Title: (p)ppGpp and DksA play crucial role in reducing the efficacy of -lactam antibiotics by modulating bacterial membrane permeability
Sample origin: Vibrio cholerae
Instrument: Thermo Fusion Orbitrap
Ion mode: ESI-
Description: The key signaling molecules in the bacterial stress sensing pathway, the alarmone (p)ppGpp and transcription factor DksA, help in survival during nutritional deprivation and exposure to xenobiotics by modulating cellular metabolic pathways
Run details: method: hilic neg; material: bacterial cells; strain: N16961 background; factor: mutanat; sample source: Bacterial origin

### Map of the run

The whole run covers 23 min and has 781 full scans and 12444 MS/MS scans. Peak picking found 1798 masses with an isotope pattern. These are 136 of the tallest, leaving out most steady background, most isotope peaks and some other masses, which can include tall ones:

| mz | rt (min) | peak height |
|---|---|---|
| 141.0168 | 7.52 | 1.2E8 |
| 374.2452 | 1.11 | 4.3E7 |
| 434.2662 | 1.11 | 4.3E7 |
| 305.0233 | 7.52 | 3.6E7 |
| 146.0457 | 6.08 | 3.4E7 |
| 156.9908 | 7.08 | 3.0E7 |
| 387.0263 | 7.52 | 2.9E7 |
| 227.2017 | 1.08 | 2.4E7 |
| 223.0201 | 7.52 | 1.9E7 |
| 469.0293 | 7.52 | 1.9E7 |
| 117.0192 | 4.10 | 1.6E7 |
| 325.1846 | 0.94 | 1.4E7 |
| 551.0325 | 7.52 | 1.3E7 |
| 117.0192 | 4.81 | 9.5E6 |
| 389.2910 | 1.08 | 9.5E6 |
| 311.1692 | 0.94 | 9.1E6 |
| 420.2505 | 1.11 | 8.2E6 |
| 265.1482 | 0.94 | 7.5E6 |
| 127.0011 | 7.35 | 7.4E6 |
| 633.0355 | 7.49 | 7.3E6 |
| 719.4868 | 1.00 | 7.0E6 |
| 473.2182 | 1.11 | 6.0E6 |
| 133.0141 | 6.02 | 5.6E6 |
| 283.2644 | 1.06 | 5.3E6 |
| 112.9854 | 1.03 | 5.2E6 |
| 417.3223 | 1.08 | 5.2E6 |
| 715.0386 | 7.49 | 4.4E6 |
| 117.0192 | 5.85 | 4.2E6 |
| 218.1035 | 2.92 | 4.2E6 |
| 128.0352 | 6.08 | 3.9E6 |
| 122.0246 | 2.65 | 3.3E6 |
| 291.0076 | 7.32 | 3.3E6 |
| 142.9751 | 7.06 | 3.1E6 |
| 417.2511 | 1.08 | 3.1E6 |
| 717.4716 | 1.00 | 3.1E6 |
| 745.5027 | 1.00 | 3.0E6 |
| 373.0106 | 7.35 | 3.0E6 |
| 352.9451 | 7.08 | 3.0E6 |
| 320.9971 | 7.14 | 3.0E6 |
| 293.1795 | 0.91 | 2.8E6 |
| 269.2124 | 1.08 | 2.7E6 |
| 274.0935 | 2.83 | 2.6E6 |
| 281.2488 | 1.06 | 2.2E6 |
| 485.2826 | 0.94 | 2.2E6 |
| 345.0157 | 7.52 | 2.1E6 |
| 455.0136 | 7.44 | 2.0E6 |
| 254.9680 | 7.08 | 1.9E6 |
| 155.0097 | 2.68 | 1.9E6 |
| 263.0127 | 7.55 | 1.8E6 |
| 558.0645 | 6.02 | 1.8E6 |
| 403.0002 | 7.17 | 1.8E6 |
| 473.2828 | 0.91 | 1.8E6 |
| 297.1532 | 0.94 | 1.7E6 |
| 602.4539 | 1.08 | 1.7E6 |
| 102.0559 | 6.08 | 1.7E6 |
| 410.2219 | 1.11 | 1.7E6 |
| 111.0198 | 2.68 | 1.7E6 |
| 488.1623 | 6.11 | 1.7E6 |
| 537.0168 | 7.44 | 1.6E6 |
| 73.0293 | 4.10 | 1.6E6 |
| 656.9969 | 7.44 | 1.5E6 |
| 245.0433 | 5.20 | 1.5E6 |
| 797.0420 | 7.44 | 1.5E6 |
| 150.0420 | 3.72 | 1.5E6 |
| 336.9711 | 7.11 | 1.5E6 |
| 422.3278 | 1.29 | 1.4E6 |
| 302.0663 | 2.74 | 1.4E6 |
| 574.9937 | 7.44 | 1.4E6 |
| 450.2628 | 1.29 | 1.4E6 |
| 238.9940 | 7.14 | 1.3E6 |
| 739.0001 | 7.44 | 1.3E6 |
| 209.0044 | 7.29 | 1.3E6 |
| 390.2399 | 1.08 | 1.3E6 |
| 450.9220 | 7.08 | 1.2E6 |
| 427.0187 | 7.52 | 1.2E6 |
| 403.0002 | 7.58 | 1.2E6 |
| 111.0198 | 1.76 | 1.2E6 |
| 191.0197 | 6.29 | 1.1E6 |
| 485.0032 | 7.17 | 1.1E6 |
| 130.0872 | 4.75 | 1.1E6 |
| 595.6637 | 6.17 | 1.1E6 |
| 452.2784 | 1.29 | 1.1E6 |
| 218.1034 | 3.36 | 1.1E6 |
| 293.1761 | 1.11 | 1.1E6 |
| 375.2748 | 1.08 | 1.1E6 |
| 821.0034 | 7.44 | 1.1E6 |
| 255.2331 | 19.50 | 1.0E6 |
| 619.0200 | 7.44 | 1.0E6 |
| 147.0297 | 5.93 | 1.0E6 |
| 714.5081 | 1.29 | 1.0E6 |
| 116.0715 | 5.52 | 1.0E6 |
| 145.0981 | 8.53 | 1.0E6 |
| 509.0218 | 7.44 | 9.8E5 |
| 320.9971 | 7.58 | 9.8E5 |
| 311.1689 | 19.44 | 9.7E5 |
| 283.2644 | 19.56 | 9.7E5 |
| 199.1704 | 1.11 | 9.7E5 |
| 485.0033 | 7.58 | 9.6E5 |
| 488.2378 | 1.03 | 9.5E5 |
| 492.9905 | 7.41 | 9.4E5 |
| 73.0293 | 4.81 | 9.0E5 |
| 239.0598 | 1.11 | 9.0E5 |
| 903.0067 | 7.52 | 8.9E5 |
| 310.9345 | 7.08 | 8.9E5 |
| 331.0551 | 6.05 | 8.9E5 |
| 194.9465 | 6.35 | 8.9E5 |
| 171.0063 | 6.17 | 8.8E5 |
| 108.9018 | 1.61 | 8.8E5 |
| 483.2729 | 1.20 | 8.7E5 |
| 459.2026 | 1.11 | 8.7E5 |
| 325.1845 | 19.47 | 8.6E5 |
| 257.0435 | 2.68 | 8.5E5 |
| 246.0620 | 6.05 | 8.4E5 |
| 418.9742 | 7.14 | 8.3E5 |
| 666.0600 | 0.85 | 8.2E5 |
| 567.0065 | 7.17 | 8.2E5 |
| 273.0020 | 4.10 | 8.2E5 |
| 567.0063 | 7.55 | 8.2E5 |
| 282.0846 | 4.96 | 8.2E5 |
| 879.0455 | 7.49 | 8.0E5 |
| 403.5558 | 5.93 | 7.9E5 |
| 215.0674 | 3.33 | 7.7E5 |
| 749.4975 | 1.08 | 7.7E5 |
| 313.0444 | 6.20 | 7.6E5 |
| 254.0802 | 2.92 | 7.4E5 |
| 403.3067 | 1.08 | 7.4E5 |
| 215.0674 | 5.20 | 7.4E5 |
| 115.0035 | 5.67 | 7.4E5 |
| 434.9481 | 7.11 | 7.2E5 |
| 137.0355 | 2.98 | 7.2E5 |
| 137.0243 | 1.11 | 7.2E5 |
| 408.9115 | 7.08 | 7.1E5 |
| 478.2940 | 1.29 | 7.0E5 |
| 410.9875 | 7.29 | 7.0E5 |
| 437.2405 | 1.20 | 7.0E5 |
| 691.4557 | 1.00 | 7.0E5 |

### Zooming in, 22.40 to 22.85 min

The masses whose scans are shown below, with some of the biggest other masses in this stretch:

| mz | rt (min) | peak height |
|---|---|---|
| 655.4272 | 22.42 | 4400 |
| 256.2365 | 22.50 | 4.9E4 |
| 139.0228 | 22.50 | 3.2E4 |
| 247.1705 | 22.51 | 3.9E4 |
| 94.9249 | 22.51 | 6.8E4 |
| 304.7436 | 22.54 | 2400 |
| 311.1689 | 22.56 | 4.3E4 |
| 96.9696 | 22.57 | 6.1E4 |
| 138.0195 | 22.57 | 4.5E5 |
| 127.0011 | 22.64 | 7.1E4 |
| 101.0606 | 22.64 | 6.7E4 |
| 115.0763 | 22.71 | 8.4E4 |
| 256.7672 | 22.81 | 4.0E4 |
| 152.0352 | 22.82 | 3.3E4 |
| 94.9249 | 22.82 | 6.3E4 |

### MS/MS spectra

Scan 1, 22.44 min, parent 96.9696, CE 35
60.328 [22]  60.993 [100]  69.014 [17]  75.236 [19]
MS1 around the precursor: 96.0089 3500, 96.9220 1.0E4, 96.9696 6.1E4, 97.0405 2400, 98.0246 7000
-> Ion formula probably CH2ClO3-. This scan alone may not settle the call. (p = 0.88).
Peak assignments: 60.993 CHO3- loss of HCl
Possible structures (probability): 20% Carbonic acid, O=C(O)O as [M+Cl]- | 9% chloromethanetriol, OC(O)(O)Cl as [M-H]- | 71% something else

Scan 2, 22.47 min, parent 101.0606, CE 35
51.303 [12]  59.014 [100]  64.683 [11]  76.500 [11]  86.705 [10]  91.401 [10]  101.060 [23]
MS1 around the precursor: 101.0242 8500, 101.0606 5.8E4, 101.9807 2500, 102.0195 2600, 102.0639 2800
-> C5H9O2-; most likely C5H10O2 as [M-H]-. No structure assigned. This scan alone may not settle the call. (p = 0.83).
Peak assignments: 59.014 C2H3O2- loss of C3H6 | 101.060 C5H9O2- (precursor)

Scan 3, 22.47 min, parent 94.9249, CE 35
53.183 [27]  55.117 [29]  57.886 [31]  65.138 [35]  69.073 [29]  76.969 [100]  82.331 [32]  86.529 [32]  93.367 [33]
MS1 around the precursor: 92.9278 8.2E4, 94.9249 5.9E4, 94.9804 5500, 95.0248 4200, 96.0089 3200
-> Likely inorganic or metal-containing ion. This scan alone may not settle the call. (p = 0.78)

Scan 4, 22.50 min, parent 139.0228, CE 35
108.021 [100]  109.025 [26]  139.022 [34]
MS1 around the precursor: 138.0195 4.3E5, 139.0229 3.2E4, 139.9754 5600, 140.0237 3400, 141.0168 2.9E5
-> Ion formula C6H4NO3-; adduct and structure open. What was isolated is the M+1 isotope of that ion.

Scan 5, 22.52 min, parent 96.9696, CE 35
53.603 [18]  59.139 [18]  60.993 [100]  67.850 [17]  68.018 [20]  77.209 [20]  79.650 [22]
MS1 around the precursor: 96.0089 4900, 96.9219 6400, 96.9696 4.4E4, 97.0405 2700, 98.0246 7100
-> Ion formula probably CH2ClO3-. This scan alone may not settle the call. Much of the strong signal is not assigned to this ion.

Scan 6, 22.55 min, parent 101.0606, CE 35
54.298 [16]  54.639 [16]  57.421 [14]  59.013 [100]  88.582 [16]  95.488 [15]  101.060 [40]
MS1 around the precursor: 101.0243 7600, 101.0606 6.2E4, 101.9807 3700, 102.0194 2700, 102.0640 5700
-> Ion formula C5H9O2-; adduct and structure open. This scan alone may not settle the call. (p = 0.98).
Peak assignments: 59.013 C2H3O2- loss of C3H6 | 101.060 C5H9O2- (precursor)

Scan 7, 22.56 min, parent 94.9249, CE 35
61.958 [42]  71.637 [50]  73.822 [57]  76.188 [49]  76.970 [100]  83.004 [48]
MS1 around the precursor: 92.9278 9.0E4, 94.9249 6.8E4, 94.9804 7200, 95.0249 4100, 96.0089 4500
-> Likely inorganic or metal-containing ion. This scan alone may not settle the call. (p = 0.78)

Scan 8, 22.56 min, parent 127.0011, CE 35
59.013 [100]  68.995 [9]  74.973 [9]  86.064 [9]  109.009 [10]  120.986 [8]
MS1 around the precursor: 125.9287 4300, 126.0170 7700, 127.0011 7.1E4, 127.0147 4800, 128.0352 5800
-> Ion formula probably C3H2F3O2-. This scan alone may not settle the call. Much of the strong signal is not assigned to this ion.

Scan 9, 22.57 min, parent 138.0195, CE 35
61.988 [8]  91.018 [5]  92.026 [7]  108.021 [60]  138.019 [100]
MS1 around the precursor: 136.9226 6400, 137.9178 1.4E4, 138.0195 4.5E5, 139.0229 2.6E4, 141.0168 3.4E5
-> Ion formula C6H4NO3-; adduct and structure open.

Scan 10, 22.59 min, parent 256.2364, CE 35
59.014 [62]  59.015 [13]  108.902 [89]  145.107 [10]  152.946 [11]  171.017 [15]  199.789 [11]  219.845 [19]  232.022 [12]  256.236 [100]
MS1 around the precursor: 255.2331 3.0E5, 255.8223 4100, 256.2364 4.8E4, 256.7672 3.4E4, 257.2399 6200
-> Ion formula C16H31O2-; adduct and structure open. What was isolated is the M+1 isotope of that ion.

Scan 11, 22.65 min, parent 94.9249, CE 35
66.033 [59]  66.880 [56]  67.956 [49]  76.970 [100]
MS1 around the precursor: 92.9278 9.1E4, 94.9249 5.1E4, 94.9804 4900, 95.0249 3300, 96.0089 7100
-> Likely inorganic or metal-containing ion. (p = 0.65)

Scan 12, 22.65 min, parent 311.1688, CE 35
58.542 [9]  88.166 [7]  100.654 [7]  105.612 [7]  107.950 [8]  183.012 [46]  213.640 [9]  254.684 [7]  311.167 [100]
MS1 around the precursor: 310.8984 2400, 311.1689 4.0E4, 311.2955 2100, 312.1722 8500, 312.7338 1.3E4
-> Ion formula C17H27O3S-; adduct and structure open. This scan alone may not settle the call.

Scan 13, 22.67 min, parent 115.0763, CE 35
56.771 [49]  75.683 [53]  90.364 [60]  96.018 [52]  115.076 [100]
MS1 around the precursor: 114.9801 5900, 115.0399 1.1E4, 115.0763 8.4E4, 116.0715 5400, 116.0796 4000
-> Ion formula probably C6H11O2-. This scan alone may not settle the call. Much of the strong signal is not assigned to this ion.

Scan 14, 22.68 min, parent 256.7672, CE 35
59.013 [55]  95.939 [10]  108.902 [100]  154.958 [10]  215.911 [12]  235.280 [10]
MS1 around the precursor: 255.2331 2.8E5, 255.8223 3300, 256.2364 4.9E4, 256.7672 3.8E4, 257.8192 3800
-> Likely inorganic or metal-containing ion. (p = 0.65) The spectrum may be mixed.

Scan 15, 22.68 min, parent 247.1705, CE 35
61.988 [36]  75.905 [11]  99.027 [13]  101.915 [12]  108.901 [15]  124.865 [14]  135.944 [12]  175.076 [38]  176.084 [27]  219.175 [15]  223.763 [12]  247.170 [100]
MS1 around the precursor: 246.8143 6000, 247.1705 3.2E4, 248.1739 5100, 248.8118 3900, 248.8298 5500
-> Ion formula probably C16H23O2-.

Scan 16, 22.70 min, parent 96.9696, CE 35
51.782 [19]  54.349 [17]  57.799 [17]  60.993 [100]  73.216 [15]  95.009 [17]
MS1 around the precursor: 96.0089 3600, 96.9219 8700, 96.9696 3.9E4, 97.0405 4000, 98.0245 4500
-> Ion formula probably CH2ClO3-. This scan alone may not settle the call. (p = 0.77).
Peak assignments: 60.993 CHO3- loss of HCl
Possible structures (probability): 20% Carbonic acid, O=C(O)O as [M+Cl]- | 6% chloromethanetriol, OC(O)(O)Cl as [M-H]- | 74% something else

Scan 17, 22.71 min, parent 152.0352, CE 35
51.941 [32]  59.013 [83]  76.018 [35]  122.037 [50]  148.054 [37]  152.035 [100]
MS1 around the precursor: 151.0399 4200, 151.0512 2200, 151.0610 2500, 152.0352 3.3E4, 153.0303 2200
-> C7H6NO3-; most likely C7H7NO3 as [M-H]-. No structure assigned.

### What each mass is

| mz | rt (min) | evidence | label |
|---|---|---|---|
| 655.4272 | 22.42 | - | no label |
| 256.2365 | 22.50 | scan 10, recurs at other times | perhaps an isotope peak of C16H31O2- (perhaps background, or a peak's tail) |
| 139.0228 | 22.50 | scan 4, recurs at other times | perhaps an isotope peak of C6H4NO3- (perhaps background, or a peak's tail) |
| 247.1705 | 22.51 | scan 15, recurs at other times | tentatively C16H23O2- (perhaps background, or a peak's tail) |
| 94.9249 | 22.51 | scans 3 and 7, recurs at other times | probably an inorganic or metal-containing ion (perhaps background, or a peak's tail) |
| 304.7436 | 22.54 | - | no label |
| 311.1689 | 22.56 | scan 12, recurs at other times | probably C17H27O3S- (perhaps background, or a peak's tail) |
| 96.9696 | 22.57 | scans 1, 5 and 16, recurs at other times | tentatively CH2ClO3- (perhaps background, or a peak's tail) |
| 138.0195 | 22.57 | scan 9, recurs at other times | probably C6H4NO3- (perhaps background, or a peak's tail) |
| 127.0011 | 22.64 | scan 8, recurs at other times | tentatively C3H2F3O2- (the spectrum may be mixed) (perhaps background, or a peak's tail) |
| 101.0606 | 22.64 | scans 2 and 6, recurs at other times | probably C5H10O2 [M-H]- (perhaps background, or a peak's tail) |
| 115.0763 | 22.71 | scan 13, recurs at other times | tentatively C6H11O2- (the spectrum may be mixed) (perhaps background, or a peak's tail) |
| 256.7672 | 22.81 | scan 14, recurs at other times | probably an inorganic or metal-containing ion (perhaps background, or a peak's tail) |
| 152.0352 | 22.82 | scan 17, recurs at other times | probably C7H7NO3 [M-H]- (perhaps background, or a peak's tail) |
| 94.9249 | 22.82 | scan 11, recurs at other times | probably an inorganic or metal-containing ion (perhaps background, or a peak's tail) |